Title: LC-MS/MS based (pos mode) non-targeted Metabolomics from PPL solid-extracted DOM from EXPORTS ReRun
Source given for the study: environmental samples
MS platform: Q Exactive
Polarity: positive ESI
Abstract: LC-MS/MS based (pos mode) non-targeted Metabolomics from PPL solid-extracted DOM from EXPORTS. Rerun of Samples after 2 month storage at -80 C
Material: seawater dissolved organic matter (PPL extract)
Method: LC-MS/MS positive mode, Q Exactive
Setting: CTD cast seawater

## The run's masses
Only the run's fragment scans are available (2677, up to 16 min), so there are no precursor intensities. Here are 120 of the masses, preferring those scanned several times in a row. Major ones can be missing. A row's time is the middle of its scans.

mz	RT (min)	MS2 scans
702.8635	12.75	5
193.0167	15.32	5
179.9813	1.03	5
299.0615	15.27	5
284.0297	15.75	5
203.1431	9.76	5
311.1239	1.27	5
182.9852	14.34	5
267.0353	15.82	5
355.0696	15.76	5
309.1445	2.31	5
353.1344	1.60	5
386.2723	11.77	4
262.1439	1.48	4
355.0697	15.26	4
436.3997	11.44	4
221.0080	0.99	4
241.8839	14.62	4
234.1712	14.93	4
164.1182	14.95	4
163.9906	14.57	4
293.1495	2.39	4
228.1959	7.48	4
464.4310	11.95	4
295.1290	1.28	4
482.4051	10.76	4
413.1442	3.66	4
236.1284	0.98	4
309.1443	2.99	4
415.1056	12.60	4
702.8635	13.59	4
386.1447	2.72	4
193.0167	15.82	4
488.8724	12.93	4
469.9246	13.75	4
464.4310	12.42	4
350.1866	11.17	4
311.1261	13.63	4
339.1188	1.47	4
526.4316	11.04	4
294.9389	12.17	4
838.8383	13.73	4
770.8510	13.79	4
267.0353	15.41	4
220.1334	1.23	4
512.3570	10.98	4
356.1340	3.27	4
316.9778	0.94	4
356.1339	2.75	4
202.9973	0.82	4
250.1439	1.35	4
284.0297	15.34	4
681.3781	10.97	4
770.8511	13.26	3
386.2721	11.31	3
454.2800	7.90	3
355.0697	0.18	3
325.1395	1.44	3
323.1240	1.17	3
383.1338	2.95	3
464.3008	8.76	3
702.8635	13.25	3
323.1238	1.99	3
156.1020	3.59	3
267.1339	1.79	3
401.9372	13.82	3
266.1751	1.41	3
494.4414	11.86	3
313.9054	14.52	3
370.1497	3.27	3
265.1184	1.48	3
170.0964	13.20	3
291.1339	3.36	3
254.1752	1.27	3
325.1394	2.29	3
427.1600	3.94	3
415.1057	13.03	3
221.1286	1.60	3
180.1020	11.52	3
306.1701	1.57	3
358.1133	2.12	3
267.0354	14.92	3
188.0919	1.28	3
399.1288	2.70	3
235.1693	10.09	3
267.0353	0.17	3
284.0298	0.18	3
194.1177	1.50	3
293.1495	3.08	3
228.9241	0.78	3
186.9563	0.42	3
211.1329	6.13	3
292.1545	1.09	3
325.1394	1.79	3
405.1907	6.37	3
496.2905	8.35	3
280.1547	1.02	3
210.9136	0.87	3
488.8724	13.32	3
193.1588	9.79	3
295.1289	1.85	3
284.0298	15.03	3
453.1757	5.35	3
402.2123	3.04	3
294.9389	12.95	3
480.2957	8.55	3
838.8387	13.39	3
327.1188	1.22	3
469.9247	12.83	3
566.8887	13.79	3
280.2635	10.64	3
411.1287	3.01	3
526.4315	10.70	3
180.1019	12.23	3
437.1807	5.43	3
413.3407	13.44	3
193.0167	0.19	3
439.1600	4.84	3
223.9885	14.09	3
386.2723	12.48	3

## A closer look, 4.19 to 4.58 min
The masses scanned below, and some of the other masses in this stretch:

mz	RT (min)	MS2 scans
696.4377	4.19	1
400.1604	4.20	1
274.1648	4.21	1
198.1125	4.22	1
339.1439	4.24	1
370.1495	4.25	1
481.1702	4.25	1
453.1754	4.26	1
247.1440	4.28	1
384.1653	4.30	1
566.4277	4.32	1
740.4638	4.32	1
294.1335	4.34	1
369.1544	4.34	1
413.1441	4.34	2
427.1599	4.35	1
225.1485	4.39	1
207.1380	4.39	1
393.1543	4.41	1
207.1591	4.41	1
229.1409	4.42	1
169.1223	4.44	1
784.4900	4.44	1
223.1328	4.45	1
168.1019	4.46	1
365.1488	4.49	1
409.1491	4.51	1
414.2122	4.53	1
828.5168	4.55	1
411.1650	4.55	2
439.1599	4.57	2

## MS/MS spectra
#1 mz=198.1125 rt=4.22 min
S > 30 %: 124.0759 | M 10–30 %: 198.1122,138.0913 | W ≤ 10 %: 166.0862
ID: Likely formula C10H15NO3 ([M+H]+, ion C10H16NO3+). Estimated probability 0.73.
Assigned peaks: 124.0759 C7H10NO+ loss of C3H6O2; 138.0913 C8H12NO+ loss of C2H4O2; 166.0862 C9H12NO2+ loss of CH4O; 198.1122 C10H16NO3+ (precursor)

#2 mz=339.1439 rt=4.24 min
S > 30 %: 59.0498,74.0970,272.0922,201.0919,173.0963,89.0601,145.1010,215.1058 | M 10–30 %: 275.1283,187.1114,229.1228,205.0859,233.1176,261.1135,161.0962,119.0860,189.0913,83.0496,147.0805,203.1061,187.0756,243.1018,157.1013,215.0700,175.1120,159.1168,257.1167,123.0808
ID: Likely formula C17H22O7 ([M+H]+, ion C17H23O7+). Estimated probability 0.93.
Assigned peaks: 59.0498 C3H7O+; 83.0496 C5H7O+; 89.0601 C4H9O2+; 119.0860 C9H11+; 123.0808 C8H11O+; 145.1010 C11H13+ loss of C6H10O7; 147.0805 C10H11O+ loss of C7H12O6; 157.1013 C12H13+ loss of C5H10O7; 159.1168 C12H15+ loss of C5H8O7; 161.0962 C11H13O+ loss of C6H10O6; 173.0963 C12H13O+ loss of C5H10O6; 175.1120 C12H15O+ loss of C5H8O6; 187.0756 C12H11O2+ loss of C5H12O5; 187.1114 C13H15O+ loss of C4H8O6; 189.0913 C12H13O2+ loss of C5H10O5; 201.0919 C13H13O2+ loss of C4H10O5; 205.0859 C12H13O3+ loss of C5H10O4; 229.1228 C15H17O2+ loss of C2H6O5; 233.1176 C14H17O3+ loss of C3H6O4; 243.1018 C15H15O3+; 261.1135 C15H17O4+ loss of C2H6O3; 275.1283 C16H19O4+ loss of CH2O2 + H2O

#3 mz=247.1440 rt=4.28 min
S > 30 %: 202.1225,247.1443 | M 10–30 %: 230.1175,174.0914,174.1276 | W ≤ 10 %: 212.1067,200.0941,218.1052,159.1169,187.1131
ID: Composition C14H19N2O2+; not identified further. Estimated probability 1.00.
Assigned peaks: 159.1169 C12H15+ loss of C2H4N2O2; 174.0914 C11H12NO+ loss of C3H7NO; 174.1276 C12H16N+ loss of C2H3NO2; 187.1131 C13H15O+ loss of CH4N2O; 202.1225 C13H16NO+ loss of CH3NO; 212.1067 C14H14NO+ loss of H2O + NH3; 230.1175 C14H16NO2+ loss of NH3; 247.1443 C14H19N2O2+ (precursor)

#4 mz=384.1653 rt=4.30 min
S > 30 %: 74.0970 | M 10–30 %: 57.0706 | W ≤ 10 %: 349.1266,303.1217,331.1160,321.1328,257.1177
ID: Composition C18H26NO8+; not identified further. Estimated probability 1.00.
Assigned peaks: 57.0706 C4H9+; 257.1177 C16H17O3+

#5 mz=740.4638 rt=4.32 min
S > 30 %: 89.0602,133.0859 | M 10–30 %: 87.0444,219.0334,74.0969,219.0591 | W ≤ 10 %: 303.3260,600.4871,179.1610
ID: [M+NH4]+ of C32H66O17, probably HO-PEG16-OH, OCCOCCOCCOCCOCCOCCOCCOCCOCCOCCOCCOCCOCCOCCOCCOCCO. Estimated probability 0.80.
Possible structures for C32H66O17 [M+NH4]+ (probability): HO-PEG16-OH, OCCOCCOCCOCCOCCOCCOCCOCCOCCOCCOCCOCCOCCOCCOCCOCCO: 80%; none of these: 20%
Assigned peaks: 87.0444 C4H7O2+; 89.0602 C4H9O2+; 133.0859 C6H13O3+

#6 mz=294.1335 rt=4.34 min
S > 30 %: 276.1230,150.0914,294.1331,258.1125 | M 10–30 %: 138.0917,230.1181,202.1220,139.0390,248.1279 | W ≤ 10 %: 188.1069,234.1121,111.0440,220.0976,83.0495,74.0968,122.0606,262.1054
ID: Likely formula C15H19NO5 ([M+H]+, ion C15H20NO5+). Estimated probability 0.82.
Assigned peaks: 74.0968 C4H12N+; 83.0495 C5H7O+; 111.0440 C6H7O2+ loss of C9H13NO3; 122.0606 C7H8NO+ loss of C8H12O4; 138.0917 C8H12NO+ loss of C7H8O4; 139.0390 C7H7O3+ loss of C8H13NO2; 150.0914 C9H12NO+ loss of C6H8O4; 188.1069 C12H14NO+ loss of C3H6O4; 220.0976 C12H14NO3+ loss of C3H6O2; 230.1181 C14H16NO2+ loss of CH2O2 + H2O; 248.1279 C14H18NO3+ loss of CH2O2; 258.1125 C15H16NO3+ loss of 2 H2O; 276.1230 C15H18NO4+ loss of H2O; 294.1331 C15H20NO5+ (precursor)

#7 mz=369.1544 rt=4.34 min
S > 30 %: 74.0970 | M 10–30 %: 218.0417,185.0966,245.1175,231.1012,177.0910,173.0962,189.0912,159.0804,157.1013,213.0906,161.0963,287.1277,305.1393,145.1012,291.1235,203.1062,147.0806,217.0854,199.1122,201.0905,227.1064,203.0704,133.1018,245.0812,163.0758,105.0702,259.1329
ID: Likely formula C18H24O8 ([M+H]+, ion C18H25O8+). Estimated probability 0.84.
Assigned peaks: 105.0702 C8H9+; 133.1018 C10H13+; 145.1012 C11H13+; 147.0806 C10H11O+; 157.1013 C12H13+; 159.0804 C11H11O+; 161.0963 C11H13O+; 163.0758 C10H11O2+; 173.0962 C12H13O+ loss of C6H12O7; 177.0910 C11H13O2+ loss of C7H12O6; 185.0966 C13H13O+ loss of C5H12O7; 189.0912 C12H13O2+ loss of C6H12O6; 199.1122 C14H15O+ loss of C4H10O7; 203.0704 C12H11O3+ loss of C6H14O5; 227.1064 C15H15O2+; 245.1175 C15H17O3+ loss of C3H8O5; 259.1329 C16H19O3+ loss of C2H6O5; 287.1277 C17H19O4+; 291.1235 C16H19O5+ loss of C2H6O3; 305.1393 C17H21O5+ loss of CH2O2 + H2O

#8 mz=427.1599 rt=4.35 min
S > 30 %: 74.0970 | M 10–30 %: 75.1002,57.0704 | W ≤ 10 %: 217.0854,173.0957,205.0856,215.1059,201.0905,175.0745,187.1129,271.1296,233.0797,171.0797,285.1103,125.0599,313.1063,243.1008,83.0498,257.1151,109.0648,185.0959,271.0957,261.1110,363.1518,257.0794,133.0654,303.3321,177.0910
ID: Composition C20H27O10+; not identified further. A better scan would help confirm this. Much of the strong signal is not assigned to this ion.

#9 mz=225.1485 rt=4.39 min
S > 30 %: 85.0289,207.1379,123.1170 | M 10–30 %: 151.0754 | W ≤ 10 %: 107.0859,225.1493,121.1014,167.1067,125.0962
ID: Composition C13H21O3+; not identified further. Estimated probability 1.00.
Assigned peaks: 85.0289 C4H5O2+ loss of C9H16O; 107.0859 C8H11+ loss of C5H10O3; 121.1014 C9H13+ loss of C4H8O3; 123.1170 C9H15+ loss of C4H6O3; 125.0962 C8H13O+ loss of C5H8O2; 151.0754 C9H11O2+ loss of C4H10O; 167.1067 C10H15O2+ loss of C3H6O; 207.1379 C13H19O2+ loss of H2O; 225.1493 C13H21O3+ (precursor)

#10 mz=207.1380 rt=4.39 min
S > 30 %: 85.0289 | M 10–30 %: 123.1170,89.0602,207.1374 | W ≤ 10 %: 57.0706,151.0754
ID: Composition C13H19O2+; not identified further. Estimated probability 1.00.
Possible structures (probability): CC(O)=CC(=O)C1=C(C)C=CCC1(C)C as [M+H]+ (in silico): 7%; CC(=O)CC(=O)C1=C(C)CC(O)CC1(C)C as [M+H-H2O]+: 3%; none of these: 90%
Assigned peaks: 57.0706 C4H9+ loss of C9H10O2; 85.0289 C4H5O2+ loss of C9H14; 123.1170 C9H15+ loss of C4H4O2; 151.0754 C9H11O2+ loss of C4H8; 207.1374 C13H19O2+ (precursor)

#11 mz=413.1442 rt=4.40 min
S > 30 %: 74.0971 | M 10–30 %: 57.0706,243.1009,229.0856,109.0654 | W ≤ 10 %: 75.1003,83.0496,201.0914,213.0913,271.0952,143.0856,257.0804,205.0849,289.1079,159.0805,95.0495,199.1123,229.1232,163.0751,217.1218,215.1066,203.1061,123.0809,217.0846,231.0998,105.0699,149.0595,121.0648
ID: Likely formula C19H24O10 ([M+H]+, ion C19H25O10+). Much of the strong signal is not assigned to this ion.

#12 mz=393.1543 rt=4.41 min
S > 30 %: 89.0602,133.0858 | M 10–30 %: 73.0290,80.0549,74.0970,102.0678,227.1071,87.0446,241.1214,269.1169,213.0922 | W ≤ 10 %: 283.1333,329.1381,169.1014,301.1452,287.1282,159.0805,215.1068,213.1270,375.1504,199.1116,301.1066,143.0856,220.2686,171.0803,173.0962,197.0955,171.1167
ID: Likely formula C20H24O8 ([M+H]+, ion C20H25O8+). Estimated probability 0.91.
Assigned peaks: 73.0290 C3H5O2+; 87.0446 C4H7O2+; 89.0602 C4H9O2+; 133.0858 C6H13O3+; 143.0856 C11H11+; 159.0805 C11H11O+; 169.1014 C13H13+; 171.0803 C12H11O+; 171.1167 C13H15+; 173.0962 C12H13O+; 199.1116 C14H15O+ loss of C6H10O7; 213.0922 C14H13O2+ loss of C6H12O6; 215.1068 C14H15O2+ loss of C6H10O6; 227.1071 C15H15O2+ loss of C5H10O6; 283.1333 C18H19O3+ loss of C2H6O5; 287.1282 C17H19O4+ loss of C3H6O4; 301.1452 C18H21O4+ loss of C2H4O4

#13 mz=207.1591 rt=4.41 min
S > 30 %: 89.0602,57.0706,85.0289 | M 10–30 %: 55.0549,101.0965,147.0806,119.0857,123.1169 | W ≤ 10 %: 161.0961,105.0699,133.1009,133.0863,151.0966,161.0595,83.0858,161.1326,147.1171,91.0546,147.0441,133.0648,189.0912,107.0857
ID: [M+H]+ of C10H22O4; probably Triethylene glycol monobutyl ether, CCCCOCCOCCOCCO or a near isomer. Estimated probability 0.74.
Possible structures for C10H22O4 [M+H]+ (probability): Triethylene glycol monobutyl ether, CCCCOCCOCCOCCO: 50%; none of these: 50%
Assigned peaks: 55.0549 C4H7+; 57.0706 C4H9+ loss of C6H14O4; 83.0858 C6H11+; 85.0289 C4H5O2+; 89.0602 C4H9O2+ loss of C6H14O2; 91.0546 C7H7+; 101.0965 C6H13O+ loss of C4H10O3; 105.0699 C8H9+; 107.0857 C8H11+; 119.0857 C9H11+; 123.1169 C9H15+; 133.0863 C6H13O3+ loss of C4H10O; 151.0966 C6H15O4+ loss of C4H8

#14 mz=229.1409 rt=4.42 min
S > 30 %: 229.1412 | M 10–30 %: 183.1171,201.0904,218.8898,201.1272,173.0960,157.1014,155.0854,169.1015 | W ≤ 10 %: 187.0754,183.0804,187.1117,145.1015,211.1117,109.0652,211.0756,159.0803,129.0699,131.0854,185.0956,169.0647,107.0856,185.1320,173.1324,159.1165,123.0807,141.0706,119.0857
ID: Elutes with scan 13, and the two masses fit one molecule, C10H22O4, as [M+H]+ there and [M+Na]+ here. The ion is then C10H22NaO4+.

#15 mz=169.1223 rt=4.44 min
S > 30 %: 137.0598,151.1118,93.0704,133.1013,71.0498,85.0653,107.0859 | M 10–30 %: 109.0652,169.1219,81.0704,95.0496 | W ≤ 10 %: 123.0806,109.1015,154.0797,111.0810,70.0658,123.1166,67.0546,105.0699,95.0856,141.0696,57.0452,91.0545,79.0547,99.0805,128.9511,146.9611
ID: Likely formula C10H16O2 ([M+H]+, ion C10H17O2+). Estimated probability 0.95.
Assigned peaks: 67.0546 C5H7+ loss of C5H10O2; 71.0498 C4H7O+ loss of C6H10O; 79.0547 C6H7+ loss of C4H10O2; 81.0704 C6H9+ loss of C4H8O2; 85.0653 C5H9O+ loss of C5H8O; 91.0545 C7H7+; 93.0704 C7H9+ loss of C3H8O2; 95.0496 C6H7O+ loss of C4H10O; 95.0856 C7H11+ loss of C3H6O2; 99.0805 C6H11O+ loss of C4H6O; 105.0699 C8H9+; 107.0859 C8H11+ loss of C2H6O2; 109.0652 C7H9O+ loss of C3H8O; 109.1015 C8H13+ loss of C2H4O2; 111.0810 C7H11O+ loss of C3H6O; 123.0806 C8H11O+ loss of C2H6O; 123.1166 C9H15+ loss of CH2O2; 133.1013 C10H13+ loss of 2 H2O; 151.1118 C10H15O+ loss of H2O; 169.1219 C10H17O2+ (precursor)

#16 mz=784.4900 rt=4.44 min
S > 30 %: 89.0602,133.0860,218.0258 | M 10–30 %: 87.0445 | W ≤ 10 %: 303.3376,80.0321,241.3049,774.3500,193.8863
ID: [M+NH4]+ of C34H70O18, probably HO-PEG17-OH, OCCOCCOCCOCCOCCOCCOCCOCCOCCOCCOCCOCCOCCOCCOCCOCCOCCO. Estimated probability 0.83.
Possible structures for C34H70O18 [M+NH4]+ (probability): HO-PEG17-OH, OCCOCCOCCOCCOCCOCCOCCOCCOCCOCCOCCOCCOCCOCCOCCOCCOCCO: 83%; none of these: 17%
Assigned peaks: 87.0445 C4H7O2+; 89.0602 C4H9O2+; 133.0860 C6H13O3+

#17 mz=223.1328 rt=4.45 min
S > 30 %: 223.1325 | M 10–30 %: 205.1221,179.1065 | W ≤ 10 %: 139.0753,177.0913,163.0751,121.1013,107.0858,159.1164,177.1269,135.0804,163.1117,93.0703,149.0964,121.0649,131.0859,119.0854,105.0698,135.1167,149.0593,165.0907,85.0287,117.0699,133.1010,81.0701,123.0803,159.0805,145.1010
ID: Likely formula C13H18O3 ([M+H]+, ion C13H19O3+). Estimated probability 0.73.
Assigned peaks: 81.0701 C6H9+ loss of C7H10O3; 85.0287 C4H5O2+ loss of C9H14O; 93.0703 C7H9+ loss of C6H10O3; 105.0698 C8H9+ loss of C5H10O3; 107.0858 C8H11+ loss of C5H8O3; 117.0699 C9H9+ loss of C4H10O3; 119.0854 C9H11+ loss of C4H8O3; 121.0649 C8H9O+ loss of C5H10O2; 121.1013 C9H13+ loss of C4H6O3; 123.0803 C8H11O+ loss of C5H8O2; 131.0859 C10H11+ loss of C3H8O3; 133.1010 C10H13+ loss of C3H6O3; 135.0804 C9H11O+ loss of C4H8O2; 135.1167 C10H15+ loss of C3H4O3; 139.0753 C8H11O2+ loss of C5H8O; 145.1010 C11H13+ loss of C2H6O3; 149.0593 C9H9O2+ loss of C4H10O; 149.0964 C10H13O+ loss of C3H6O2; 159.0805 C11H11O+; 159.1164 C12H15+ loss of CH2O2 + H2O; 163.0751 C10H11O2+ loss of C3H8O; 163.1117 C11H15O+ loss of C2H4O2; 165.0907 C10H13O2+ loss of C3H6O; 177.0913 C11H13O2+ loss of C2H6O; 179.1065 C11H15O2+ loss of C2H4O; 205.1221 C13H17O2+ loss of H2O; 223.1325 C13H19O3+ (precursor)

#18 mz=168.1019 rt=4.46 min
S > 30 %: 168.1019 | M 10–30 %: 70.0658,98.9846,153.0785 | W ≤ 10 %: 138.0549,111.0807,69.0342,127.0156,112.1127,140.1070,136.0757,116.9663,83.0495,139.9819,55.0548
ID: Composition C9H14NO2+; not identified further. Estimated probability 0.99.
Assigned peaks: 55.0548 C4H7+ loss of C5H7NO2; 69.0342 C4H5O+ loss of C5H9NO; 70.0658 C4H8N+ loss of C5H6O2; 83.0495 C5H7O+ loss of C4H7NO; 111.0807 C7H11O+ loss of C2H3NO; 112.1127 C7H14N+ loss of C2O2; 136.0757 C8H10NO+ loss of CH4O; 138.0549 C7H8NO2+ loss of C2H6; 140.1070 C8H14NO+ loss of CO; 153.0785 C8H11NO2+•; 168.1019 C9H14NO2+ (precursor)

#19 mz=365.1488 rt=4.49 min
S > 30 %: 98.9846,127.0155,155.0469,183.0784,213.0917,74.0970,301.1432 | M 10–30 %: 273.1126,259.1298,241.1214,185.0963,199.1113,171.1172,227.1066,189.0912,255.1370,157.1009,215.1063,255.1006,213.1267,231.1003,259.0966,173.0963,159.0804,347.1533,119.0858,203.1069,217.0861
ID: Composition C12H31O8P2+; not identified further.

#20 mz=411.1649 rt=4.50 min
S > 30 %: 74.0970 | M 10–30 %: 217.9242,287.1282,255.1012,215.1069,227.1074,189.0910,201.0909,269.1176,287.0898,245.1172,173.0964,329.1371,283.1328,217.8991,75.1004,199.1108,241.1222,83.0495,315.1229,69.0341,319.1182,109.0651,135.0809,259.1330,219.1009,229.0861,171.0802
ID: Likely formula C20H26O9 ([M+H]+, ion C20H27O9+). Estimated probability 0.94.
Assigned peaks: 69.0341 C4H5O+; 83.0495 C5H7O+; 109.0651 C7H9O+; 135.0809 C9H11O+; 171.0802 C12H11O+; 173.0964 C12H13O+; 189.0910 C12H13O2+; 201.0909 C13H13O2+; 215.1069 C14H15O2+ loss of C6H12O7; 227.1074 C15H15O2+ loss of C5H12O7; 229.0861 C14H13O3+ loss of C6H14O6; 241.1222 C16H17O2+ loss of C4H10O7; 245.1172 C15H17O3+ loss of C5H10O6; 259.1330 C16H19O3+ loss of C4H8O6; 269.1176 C17H17O3+; 283.1328 C18H19O3+; 287.1282 C17H19O4+ loss of C3H8O5; 315.1229 C18H19O5+; 319.1182 C17H19O6+ loss of C3H8O3

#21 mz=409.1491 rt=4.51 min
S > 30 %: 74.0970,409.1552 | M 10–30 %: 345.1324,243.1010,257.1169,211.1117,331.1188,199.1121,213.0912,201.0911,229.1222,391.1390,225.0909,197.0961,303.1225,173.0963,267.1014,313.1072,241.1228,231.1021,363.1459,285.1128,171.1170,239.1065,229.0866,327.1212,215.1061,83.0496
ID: Likely formula C20H24O9 ([M+H]+, ion C20H25O9+). Estimated probability 0.93.
Possible structures for C20H24O9 [M+H]+ (probability): Eurycomanone, C=C1C(O)C2(O)OCC34C(CC5C(C)=CC(=O)C(O)C5(C)C23)OC(=O)C(O)C14O: 20%; CC1=CC(=O)C(O)C2(C)C1CC1OC(=O)C(O)C3(O)C(C)C4(O)C(=O)OCC13C42: 11%; CC1C(=O)OC2C(O)C34C5CC(C(C)(C)C)C36CC(=O)OC6OC4(C(=O)O5)C12O: 7%; CC1C(=O)OC2CC34C5OC(=O)C3(OC3OC(=O)C(O)C34C(C(C)(C)C)C5O)C21: 4%; none of these: 58%
Assigned peaks: 83.0496 C5H7O+; 171.1170 C13H15+; 173.0963 C12H13O+; 197.0961 C14H13O+; 199.1121 C14H15O+; 201.0911 C13H13O2+; 211.1117 C15H15O+ loss of C5H10O8; 213.0912 C14H13O2+ loss of C6H12O7; 225.0909 C15H13O2+ loss of C5H12O7; 229.0866 C14H13O3+ loss of C6H12O6; 229.1222 C15H17O2+ loss of C5H8O7; 231.1021 C14H15O3+ loss of C6H10O6; 239.1065 C16H15O2+ loss of C4H10O7; 241.1228 C16H17O2+ loss of C4H8O7; 267.1014 C17H15O3+; 285.1128 C17H17O4+ loss of C3H8O5; 313.1072 C18H17O5+; 331.1188 C18H19O6+ loss of C2H6O3; 363.1459 C19H23O7+ loss of CH2O2; 391.1390 C20H23O8+ loss of H2O; 409.1552 C20H25O9+ (precursor)

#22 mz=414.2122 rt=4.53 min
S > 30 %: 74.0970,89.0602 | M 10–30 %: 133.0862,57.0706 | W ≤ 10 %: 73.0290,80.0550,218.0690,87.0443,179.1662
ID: Tentative composition C20H32NO8+. Estimated probability 0.74.
Assigned peaks: 57.0706 C4H9+; 73.0290 C3H5O2+; 87.0443 C4H7O2+; 89.0602 C4H9O2+; 133.0862 C6H13O3+

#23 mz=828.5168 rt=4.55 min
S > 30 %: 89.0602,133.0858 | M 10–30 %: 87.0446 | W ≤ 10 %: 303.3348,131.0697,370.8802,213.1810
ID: [M+NH4]+ of C36H74O19; best candidate, uncertain: OCCOCCOCCOCCOCCOCCOCCOCCOCCOCCOCCOCCOCCOCCOCCOCCOCCOCCO. Estimated probability 0.69. Class: Organooxygen compounds.
Possible structures for C36H74O19 [M+NH4]+ (probability): OCCOCCOCCOCCOCCOCCOCCOCCOCCOCCOCCOCCOCCOCCOCCOCCOCCOCCO: 69%; none of these: 31%
Assigned peaks: 87.0446 C4H7O2+; 89.0602 C4H9O2+; 131.0697 C6H11O3+; 133.0858 C6H13O3+

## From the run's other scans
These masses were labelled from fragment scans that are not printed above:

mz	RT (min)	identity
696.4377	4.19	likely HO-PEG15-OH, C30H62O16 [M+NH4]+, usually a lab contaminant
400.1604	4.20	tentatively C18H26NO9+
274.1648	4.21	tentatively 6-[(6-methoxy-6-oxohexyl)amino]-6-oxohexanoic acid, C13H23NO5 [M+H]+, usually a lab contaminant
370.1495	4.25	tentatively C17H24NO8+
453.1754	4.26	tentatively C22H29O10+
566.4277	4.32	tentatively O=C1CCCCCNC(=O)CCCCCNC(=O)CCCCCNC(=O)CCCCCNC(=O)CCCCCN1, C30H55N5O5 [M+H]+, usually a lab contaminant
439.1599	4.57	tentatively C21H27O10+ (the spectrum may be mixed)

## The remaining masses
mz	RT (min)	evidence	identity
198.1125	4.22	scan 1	probably C10H15NO3 [M+H]+
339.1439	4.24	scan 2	probably C17H22O7 [M+H]+
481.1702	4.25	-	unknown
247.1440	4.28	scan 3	C14H19N2O2+
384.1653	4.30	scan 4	C18H26NO8+
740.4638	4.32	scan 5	likely HO-PEG16-OH, C32H66O17 [M+NH4]+, usually a lab contaminant
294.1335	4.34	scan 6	probably C15H19NO5 [M+H]+
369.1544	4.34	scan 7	probably C18H24O8 [M+H]+
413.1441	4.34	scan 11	probably C19H24O10 [M+H]+ (the spectrum may be mixed)
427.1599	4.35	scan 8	probably C20H27O10+ (the spectrum may be mixed)
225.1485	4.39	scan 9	C13H21O3+
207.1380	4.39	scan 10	C13H19O2+
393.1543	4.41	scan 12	probably C20H24O8 [M+H]+
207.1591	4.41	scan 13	likely Triethylene glycol monobutyl ether or an isomer, C10H22O4 [M+H]+, usually a lab contaminant
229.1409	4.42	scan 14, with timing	probably [M+Na]+ of the molecule that gives 207.1591 (likely Triethylene glycol monobutyl ether or an isomer), usually a lab contaminant
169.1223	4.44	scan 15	probably C10H16O2 [M+H]+
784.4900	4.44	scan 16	likely HO-PEG17-OH, C34H70O18 [M+NH4]+, usually a lab contaminant
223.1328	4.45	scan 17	probably C13H18O3 [M+H]+
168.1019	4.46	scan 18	C9H14NO2+
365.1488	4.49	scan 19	probably C12H31O8P2+
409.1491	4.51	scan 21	probably C20H24O9 [M+H]+
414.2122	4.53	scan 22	tentatively C20H32NO8+
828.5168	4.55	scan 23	tentatively OCCOCCOCCOCCOCCOCCOCCOCCOCCOCCOCCOCCOCCOCCOCCOCCOCCOCCO, C36H74O19 [M+NH4]+, usually a lab contaminant
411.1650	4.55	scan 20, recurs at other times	probably C20H26O9 [M+H]+ (perhaps background, or a peak's tail)

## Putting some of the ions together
- At 4.41 min, 2 masses probably come from one molecule, likely Triethylene glycol monobutyl ether or an isomer (C10H22O4), usually a lab contaminant: 207.1591 [M+H]+ and 229.1409 [M+Na]+.